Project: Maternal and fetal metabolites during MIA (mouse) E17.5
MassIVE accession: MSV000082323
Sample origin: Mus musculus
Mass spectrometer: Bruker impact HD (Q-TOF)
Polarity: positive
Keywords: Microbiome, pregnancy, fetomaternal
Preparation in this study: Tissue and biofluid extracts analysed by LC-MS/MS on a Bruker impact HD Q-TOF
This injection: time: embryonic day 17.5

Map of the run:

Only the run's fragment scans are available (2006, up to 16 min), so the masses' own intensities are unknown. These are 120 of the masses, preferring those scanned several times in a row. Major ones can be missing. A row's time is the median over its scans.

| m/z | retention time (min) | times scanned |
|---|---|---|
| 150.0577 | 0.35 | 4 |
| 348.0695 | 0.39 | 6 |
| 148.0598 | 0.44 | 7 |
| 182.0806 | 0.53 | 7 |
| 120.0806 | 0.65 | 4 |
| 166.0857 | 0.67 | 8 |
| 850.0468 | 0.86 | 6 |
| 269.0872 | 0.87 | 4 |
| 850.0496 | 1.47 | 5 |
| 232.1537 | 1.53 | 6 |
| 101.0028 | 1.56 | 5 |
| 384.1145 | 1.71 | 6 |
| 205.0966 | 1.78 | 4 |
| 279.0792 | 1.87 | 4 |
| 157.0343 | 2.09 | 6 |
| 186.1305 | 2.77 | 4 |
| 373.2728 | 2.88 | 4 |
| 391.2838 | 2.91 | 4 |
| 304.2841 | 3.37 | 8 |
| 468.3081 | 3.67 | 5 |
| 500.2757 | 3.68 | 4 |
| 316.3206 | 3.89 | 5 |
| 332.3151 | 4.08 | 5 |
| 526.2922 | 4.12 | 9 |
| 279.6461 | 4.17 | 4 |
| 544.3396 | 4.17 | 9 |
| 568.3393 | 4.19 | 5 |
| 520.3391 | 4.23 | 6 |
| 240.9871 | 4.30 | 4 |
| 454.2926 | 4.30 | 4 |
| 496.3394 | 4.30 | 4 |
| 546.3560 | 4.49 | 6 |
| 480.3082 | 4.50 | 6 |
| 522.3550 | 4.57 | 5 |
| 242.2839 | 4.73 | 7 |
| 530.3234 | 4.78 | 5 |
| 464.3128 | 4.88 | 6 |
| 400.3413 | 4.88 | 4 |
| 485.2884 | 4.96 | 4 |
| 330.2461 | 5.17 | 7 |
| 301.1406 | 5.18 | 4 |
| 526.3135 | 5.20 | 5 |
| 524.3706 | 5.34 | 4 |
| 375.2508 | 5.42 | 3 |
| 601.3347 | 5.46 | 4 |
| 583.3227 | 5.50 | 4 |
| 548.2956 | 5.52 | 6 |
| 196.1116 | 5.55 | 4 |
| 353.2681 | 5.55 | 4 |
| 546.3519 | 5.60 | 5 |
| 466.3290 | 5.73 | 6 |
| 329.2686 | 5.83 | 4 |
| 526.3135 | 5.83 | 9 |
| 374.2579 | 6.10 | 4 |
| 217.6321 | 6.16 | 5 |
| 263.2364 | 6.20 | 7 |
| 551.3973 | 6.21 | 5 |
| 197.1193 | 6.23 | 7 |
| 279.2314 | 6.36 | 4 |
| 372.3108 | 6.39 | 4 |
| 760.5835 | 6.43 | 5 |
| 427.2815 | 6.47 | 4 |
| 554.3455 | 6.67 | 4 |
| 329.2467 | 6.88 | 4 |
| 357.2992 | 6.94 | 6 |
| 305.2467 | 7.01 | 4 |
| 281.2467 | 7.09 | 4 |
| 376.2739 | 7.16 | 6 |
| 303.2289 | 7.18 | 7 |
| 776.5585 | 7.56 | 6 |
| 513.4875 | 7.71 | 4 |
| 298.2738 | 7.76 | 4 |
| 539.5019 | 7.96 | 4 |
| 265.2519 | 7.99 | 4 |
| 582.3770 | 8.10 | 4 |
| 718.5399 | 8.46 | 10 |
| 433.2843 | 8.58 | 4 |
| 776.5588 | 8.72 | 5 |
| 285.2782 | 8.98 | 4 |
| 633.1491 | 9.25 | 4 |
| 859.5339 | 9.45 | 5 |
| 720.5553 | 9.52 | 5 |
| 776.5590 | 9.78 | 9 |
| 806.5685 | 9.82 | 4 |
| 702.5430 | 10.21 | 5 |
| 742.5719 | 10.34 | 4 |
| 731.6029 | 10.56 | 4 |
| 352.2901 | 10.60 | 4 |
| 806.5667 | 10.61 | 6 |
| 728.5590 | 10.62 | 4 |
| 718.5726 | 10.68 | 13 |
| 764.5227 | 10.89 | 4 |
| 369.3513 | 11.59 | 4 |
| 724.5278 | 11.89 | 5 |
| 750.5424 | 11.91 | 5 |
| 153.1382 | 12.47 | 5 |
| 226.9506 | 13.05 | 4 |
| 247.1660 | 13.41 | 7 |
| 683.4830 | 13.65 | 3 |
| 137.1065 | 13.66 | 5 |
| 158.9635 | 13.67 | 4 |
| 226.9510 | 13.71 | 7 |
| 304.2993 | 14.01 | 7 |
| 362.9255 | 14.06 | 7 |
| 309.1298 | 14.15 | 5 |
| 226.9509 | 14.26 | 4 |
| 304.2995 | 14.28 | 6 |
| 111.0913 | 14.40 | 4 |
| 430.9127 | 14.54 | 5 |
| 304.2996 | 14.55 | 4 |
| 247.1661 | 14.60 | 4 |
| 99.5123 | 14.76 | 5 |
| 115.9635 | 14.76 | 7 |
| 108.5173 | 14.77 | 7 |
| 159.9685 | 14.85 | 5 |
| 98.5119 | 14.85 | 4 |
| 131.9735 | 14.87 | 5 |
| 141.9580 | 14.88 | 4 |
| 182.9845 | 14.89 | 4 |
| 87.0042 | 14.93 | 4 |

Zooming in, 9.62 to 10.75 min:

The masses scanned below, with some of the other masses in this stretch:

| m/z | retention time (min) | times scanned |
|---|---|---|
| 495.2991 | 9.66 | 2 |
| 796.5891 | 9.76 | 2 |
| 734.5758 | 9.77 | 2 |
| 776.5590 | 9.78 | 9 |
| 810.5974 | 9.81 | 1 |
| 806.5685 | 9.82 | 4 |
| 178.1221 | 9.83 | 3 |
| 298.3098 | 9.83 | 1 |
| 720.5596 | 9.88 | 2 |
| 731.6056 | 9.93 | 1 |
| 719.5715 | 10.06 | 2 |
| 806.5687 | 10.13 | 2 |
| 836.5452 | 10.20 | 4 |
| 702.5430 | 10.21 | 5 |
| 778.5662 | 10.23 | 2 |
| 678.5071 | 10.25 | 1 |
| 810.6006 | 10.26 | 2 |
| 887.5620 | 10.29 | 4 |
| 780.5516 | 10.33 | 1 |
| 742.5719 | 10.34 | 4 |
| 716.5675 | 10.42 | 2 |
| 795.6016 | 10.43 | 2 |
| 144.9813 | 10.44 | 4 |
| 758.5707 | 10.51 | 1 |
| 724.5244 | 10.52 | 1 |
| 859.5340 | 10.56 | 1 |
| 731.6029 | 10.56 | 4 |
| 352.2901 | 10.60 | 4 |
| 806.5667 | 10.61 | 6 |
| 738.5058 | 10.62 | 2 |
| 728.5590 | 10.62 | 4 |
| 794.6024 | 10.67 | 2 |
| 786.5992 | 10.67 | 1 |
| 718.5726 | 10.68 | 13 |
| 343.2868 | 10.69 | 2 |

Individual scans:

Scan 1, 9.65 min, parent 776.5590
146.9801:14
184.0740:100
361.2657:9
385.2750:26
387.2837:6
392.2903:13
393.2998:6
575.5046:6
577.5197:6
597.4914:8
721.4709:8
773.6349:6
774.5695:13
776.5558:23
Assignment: Ion formula probably C45H79NO7P+.
Annotated peaks: 385.2750 C28H35N+• | 392.2903 C20H43NO4P+ | 393.2998 C24H41O4+ | 776.5558 C45H79NO7P+ (precursor)

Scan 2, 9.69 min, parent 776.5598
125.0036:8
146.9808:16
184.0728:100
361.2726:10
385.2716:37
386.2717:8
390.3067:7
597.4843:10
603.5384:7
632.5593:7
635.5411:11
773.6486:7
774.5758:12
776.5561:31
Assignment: Ion formula probably C45H79NO7P+. Likely class: Glycerophospholipids.
Annotated peaks: 184.0728 C5H15NO4P+ | 361.2726 C23H37O3+ | 632.5593 C40H74NO4+ (loss of C5H5O3P) | 635.5411 C43H71O3+ (loss of C2H8NO4P) | 776.5561 C45H79NO7P+ (precursor)

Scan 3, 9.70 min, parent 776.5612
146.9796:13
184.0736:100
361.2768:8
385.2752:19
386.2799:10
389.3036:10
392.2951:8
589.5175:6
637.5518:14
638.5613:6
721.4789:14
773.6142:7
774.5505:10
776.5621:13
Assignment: Ion formula probably C45H79NO7P+.
Annotated peaks: 184.0736 C5H15NO4P+ | 385.2752 C28H35N+• | 386.2799 C21H41NO3P+ | 389.3036 C25H41O3+ | 392.2951 C27H38NO+ | 589.5175 C38H69O4+ (loss of C7H10NO3P) | 637.5518 C43H73O3+ (loss of C2H6NO4P) | 776.5621 C45H79NO7P+ (precursor)

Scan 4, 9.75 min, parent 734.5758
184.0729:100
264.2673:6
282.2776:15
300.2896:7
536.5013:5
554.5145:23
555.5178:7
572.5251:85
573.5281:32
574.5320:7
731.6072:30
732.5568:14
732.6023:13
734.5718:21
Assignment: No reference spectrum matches. No formula scored well. Neutral losses: C6H10O5 to 572.5251, C6H12O6 to 554.5145.

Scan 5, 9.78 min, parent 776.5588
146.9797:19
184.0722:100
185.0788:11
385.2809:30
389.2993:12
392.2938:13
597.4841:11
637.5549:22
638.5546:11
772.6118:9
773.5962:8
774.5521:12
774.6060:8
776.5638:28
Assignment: Ion formula probably C45H79NO7P+. A better scan would help confirm this.
Annotated peaks: 184.0722 C5H15NO4P+ | 392.2938 C27H38NO+ | 637.5549 C43H73O3+ (loss of C2H6NO4P) | 776.5638 C45H79NO7P+ (precursor)

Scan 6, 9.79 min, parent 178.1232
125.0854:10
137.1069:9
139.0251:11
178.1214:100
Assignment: Ion formula probably C11H16NO+. A better scan would help confirm this.

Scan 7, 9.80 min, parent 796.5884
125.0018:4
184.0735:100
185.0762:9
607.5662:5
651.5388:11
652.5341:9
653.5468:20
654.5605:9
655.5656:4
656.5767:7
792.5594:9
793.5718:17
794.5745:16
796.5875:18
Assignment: Ion formula probably C45H83NO8P+. A better scan would help confirm this.
Annotated peaks: 184.0735 C5H15NO4P+ | 796.5875 C45H83NO8P+ (precursor)

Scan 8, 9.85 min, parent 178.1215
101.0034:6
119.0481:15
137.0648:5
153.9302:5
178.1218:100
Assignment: Ion formula probably C11H16NO+. A better scan would help confirm this.

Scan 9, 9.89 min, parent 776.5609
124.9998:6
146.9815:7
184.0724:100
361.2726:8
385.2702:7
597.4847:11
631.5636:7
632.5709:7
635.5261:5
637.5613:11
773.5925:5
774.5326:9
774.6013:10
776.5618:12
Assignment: Ion formula probably C45H79NO7P+. A better scan would help confirm this.
Annotated peaks: 124.9998 C2H6O4P+ | 184.0724 C5H15NO4P+ | 361.2726 C23H37O3+ | 631.5636 C41H75O4+ (loss of C4H4NO3P) | 776.5618 C45H79NO7P+ (precursor)

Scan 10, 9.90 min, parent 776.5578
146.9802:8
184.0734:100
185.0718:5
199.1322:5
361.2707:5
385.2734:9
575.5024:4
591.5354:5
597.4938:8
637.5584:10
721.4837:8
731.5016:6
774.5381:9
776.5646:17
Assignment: Ion formula probably C45H79NO7P+. A better scan would help confirm this.
Annotated peaks: 184.0734 C5H15NO4P+ | 199.1322 C11H19O3+ | 361.2707 C23H37O3+ | 385.2734 C25H37O3+ | 575.5024 C37H67O4+ | 731.5016 C43H72O7P+ (loss of C2H7N) | 776.5646 C45H79NO7P+ (precursor)

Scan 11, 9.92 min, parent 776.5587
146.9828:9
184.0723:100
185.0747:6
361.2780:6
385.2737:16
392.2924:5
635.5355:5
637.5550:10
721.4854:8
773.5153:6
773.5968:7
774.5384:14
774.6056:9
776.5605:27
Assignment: Ion formula probably C45H79NO7P+. A better scan would help confirm this.
Annotated peaks: 146.9828 C4H4O4P+ | 184.0723 C5H15NO4P+ | 385.2737 C25H37O3+ | 637.5550 C43H73O3+ (loss of C2H6NO4P) | 776.5605 C45H79NO7P+ (precursor)

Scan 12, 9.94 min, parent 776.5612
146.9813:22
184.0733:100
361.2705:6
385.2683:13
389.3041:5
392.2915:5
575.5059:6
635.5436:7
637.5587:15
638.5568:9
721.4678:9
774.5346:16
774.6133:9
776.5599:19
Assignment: Ion formula probably C45H79NO7P+. A better scan would help confirm this.
Annotated peaks: 184.0733 C5H15NO4P+ | 361.2705 C23H37O3+ | 385.2683 C18H42O6P+ | 389.3041 C25H41O3+ | 776.5599 C45H79NO7P+ (precursor)

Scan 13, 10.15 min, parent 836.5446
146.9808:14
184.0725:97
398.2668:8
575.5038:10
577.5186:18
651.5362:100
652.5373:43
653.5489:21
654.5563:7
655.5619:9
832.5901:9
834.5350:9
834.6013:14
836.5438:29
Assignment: Composition C46H79NO10P+; not identified further.

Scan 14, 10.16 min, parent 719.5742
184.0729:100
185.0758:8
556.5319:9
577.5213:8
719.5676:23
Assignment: Ion C39H80N2O7P+, likely [M+H]+ of C39H79N2O7P; structure open.
Annotated peaks: 184.0729 C5H15NO4P+ | 719.5676 C39H80N2O7P+ (precursor)

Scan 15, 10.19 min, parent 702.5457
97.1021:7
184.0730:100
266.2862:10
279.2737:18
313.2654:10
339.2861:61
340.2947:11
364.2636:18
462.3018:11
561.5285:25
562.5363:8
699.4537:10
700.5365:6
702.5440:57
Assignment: Composition C39H77NO7P+; not identified further. Likely class: Glycerophospholipids. A better scan would help confirm this.
Annotated peaks: 184.0730 C5H15NO4P+ | 339.2861 C21H39O3+ | 364.2636 C25H34NO+ | 702.5440 C39H77NO7P+ (precursor)

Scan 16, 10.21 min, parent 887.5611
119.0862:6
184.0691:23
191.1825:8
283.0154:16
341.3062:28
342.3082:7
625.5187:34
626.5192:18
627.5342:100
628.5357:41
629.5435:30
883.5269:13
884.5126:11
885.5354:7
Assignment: Likely the lipid PI 38:4 (C47H83O13P, [M+H]+).
Annotated peaks: 283.0154 C15H8O4P+ | 625.5187 C41H69O4+ | 627.5342 C41H71O4+

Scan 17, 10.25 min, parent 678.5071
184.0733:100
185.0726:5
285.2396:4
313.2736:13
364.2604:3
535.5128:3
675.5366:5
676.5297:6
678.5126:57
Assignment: [M+H]+ of PC 28:0, C36H72NO8P (rule-based lipid annotation). Sum composition; the individual chains are not resolved.
Annotated peaks: 184.0733 C5H15NO4P+ | 285.2396 C17H33O3+ | 313.2736 C19H37O3+

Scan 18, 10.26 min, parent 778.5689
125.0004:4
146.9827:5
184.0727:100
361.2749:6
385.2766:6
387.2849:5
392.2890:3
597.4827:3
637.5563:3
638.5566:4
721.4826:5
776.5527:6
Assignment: Ion formula probably C45H81NO7P+.
Annotated peaks: 146.9827 C4H4O4P+ | 184.0727 C5H15NO4P+

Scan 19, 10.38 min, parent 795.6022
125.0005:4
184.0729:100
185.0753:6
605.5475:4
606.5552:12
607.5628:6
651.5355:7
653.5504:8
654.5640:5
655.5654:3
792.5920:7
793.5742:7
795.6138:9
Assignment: Ion formula probably C46H85NO7P+. What was isolated is the M+1 isotope of that ion.

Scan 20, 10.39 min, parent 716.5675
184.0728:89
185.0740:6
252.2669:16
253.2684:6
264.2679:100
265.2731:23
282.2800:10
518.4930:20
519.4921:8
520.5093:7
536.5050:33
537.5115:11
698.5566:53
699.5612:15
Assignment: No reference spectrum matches. No formula scored well. Neutral losses: H2O to 698.5566, C6H12O6 to 536.5050.

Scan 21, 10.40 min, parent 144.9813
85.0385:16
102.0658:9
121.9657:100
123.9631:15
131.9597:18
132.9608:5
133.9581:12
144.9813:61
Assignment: Likely inorganic or metal-containing ion.

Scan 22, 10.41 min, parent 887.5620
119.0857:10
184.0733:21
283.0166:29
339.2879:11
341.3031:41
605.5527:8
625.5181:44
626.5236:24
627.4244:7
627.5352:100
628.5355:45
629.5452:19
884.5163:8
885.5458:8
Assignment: Tentatively the lipid PI 38:4 (C47H83O13P, [M+H]+).
Annotated peaks: 119.0857 C9H11+ | 339.2879 C21H39O3+ | 341.3031 C21H41O3+ | 626.5236 C41H70O4+• | 627.4244 C31H64O10P+ | 627.5352 C41H71O4+ | 629.5452 C41H73O4+

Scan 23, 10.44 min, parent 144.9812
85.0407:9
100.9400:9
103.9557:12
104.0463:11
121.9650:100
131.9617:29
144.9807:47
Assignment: Likely inorganic or metal-containing ion. A better scan would help confirm this.

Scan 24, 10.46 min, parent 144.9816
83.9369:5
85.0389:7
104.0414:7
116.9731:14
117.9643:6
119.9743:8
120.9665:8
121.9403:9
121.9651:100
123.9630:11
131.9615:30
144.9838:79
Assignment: Ion formula probably C5H2N2NaS+. Some main peaks are unassigned, so the spectrum may be mixed.

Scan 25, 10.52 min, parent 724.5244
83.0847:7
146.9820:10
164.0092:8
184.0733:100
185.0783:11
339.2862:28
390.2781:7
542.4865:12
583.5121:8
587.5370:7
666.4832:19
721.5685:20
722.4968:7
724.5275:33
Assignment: Ion formula probably C41H75NO7P+.
Annotated peaks: 83.0847 C6H11+ | 164.0092 C4H7NO4P+ | 184.0733 C5H15NO4P+ | 339.2862 C21H39O3+ | 390.2781 C27H36NO+ | 587.5370 C39H71O3+ (loss of C2H4NO4P) | 666.4832 C38H69NO6P+ (loss of C3H6O) | 724.5275 C41H75NO7P+ (precursor)

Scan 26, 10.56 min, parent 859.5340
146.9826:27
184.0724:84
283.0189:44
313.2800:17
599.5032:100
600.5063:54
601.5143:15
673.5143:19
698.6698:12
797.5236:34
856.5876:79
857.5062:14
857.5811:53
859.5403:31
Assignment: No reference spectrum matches. No formula scored well.

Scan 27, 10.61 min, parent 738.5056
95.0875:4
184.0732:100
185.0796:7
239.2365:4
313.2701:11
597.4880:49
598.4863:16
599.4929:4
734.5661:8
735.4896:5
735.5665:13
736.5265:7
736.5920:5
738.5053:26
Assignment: Composition C41H73NO8P+; not identified further. Likely class: Glycerophospholipids.
Annotated peaks: 184.0732 C5H15NO4P+ | 185.0796 C9H13O4+ | 597.4880 C39H65O4+ (loss of C2H8NO4P) | 738.5053 C41H73NO8P+ (precursor)

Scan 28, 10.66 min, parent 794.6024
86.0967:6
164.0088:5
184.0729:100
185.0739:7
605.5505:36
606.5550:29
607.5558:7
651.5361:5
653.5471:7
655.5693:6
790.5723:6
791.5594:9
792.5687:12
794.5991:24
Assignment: [M+H]+ of PC O-38:5, C46H84NO7P (rule-based lipid annotation). Sum composition; the individual chains are not resolved.
Annotated peaks: 86.0967 C5H12N+ | 184.0729 C5H15NO4P+ | 651.5361 C43H71O4+ | 794.5991 C46H85NO7P+ (precursor)

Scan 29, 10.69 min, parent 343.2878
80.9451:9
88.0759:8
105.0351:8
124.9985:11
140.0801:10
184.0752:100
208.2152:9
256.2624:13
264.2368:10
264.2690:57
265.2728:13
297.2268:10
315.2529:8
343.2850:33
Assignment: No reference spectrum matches. No formula scored well. Fragments with one fitting formula: 88.0759 C4H10NO+.

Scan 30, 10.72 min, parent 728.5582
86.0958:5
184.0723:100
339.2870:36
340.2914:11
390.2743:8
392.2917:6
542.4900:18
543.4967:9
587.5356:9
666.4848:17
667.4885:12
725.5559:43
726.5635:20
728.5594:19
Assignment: Composition C41H79NO7P+; not identified further.
Annotated peaks: 86.0958 C5H12N+ | 184.0723 C5H15NO4P+ | 339.2870 C21H39O3+ | 390.2743 C20H41NO4P+ | 542.4900 C36H64NO2+ | 587.5356 C39H71O3+ (loss of C2H8NO4P) | 666.4848 C38H69NO6P+ | 667.4885 C38H70NO6P+• | 728.5594 C41H79NO7P+ (precursor)

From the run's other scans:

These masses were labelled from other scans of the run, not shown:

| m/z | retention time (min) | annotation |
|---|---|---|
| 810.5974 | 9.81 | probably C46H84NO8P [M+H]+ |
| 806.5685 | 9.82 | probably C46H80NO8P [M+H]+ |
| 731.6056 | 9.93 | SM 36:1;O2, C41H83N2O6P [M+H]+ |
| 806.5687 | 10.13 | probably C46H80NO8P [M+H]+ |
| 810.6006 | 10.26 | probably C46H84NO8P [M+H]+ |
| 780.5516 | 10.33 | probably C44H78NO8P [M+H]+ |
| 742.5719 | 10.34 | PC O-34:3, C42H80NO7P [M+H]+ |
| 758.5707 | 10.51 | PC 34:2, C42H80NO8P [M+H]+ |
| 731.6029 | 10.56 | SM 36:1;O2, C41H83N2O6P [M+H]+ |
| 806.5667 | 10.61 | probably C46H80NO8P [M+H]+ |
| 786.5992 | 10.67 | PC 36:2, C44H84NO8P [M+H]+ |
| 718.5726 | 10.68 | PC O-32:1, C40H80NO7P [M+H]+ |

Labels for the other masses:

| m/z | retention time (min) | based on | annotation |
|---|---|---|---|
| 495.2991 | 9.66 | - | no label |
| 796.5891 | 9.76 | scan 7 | tentatively C45H83NO8P+ |
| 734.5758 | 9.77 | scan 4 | no label |
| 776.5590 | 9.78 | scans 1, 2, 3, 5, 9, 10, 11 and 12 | tentatively C45H79NO7P+ |
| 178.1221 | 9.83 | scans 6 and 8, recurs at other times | tentatively C11H16NO+ (perhaps background, or a peak's tail) |
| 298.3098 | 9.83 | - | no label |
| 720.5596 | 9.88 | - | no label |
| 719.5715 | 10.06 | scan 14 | probably C39H79N2O7P [M+H]+ |
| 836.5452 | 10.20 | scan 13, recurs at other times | probably C46H79NO10P+ (perhaps background, or a peak's tail) |
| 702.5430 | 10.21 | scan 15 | probably C39H77NO7P+ |
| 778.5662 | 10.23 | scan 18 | tentatively C45H81NO7P+ |
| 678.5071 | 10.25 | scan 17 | PC 28:0, C36H72NO8P [M+H]+ |
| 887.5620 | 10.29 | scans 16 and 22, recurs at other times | likely PI 38:4, C47H83O13P [M+H]+ (perhaps background, or a peak's tail) |
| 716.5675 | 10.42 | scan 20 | no label |
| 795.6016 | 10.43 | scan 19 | perhaps an isotope peak of C46H85NO7P+ |
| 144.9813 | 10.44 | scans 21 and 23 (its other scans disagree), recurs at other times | probably an inorganic or metal-containing ion (perhaps background, or a peak's tail) |
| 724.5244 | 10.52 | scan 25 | tentatively C41H75NO7P+ |
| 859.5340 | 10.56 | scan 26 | no label |
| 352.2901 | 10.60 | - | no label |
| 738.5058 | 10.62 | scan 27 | C41H73NO8P+ |
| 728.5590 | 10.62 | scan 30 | C41H79NO7P+ |
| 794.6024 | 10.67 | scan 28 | PC O-38:5, C46H84NO7P [M+H]+ |
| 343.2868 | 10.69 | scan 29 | no label |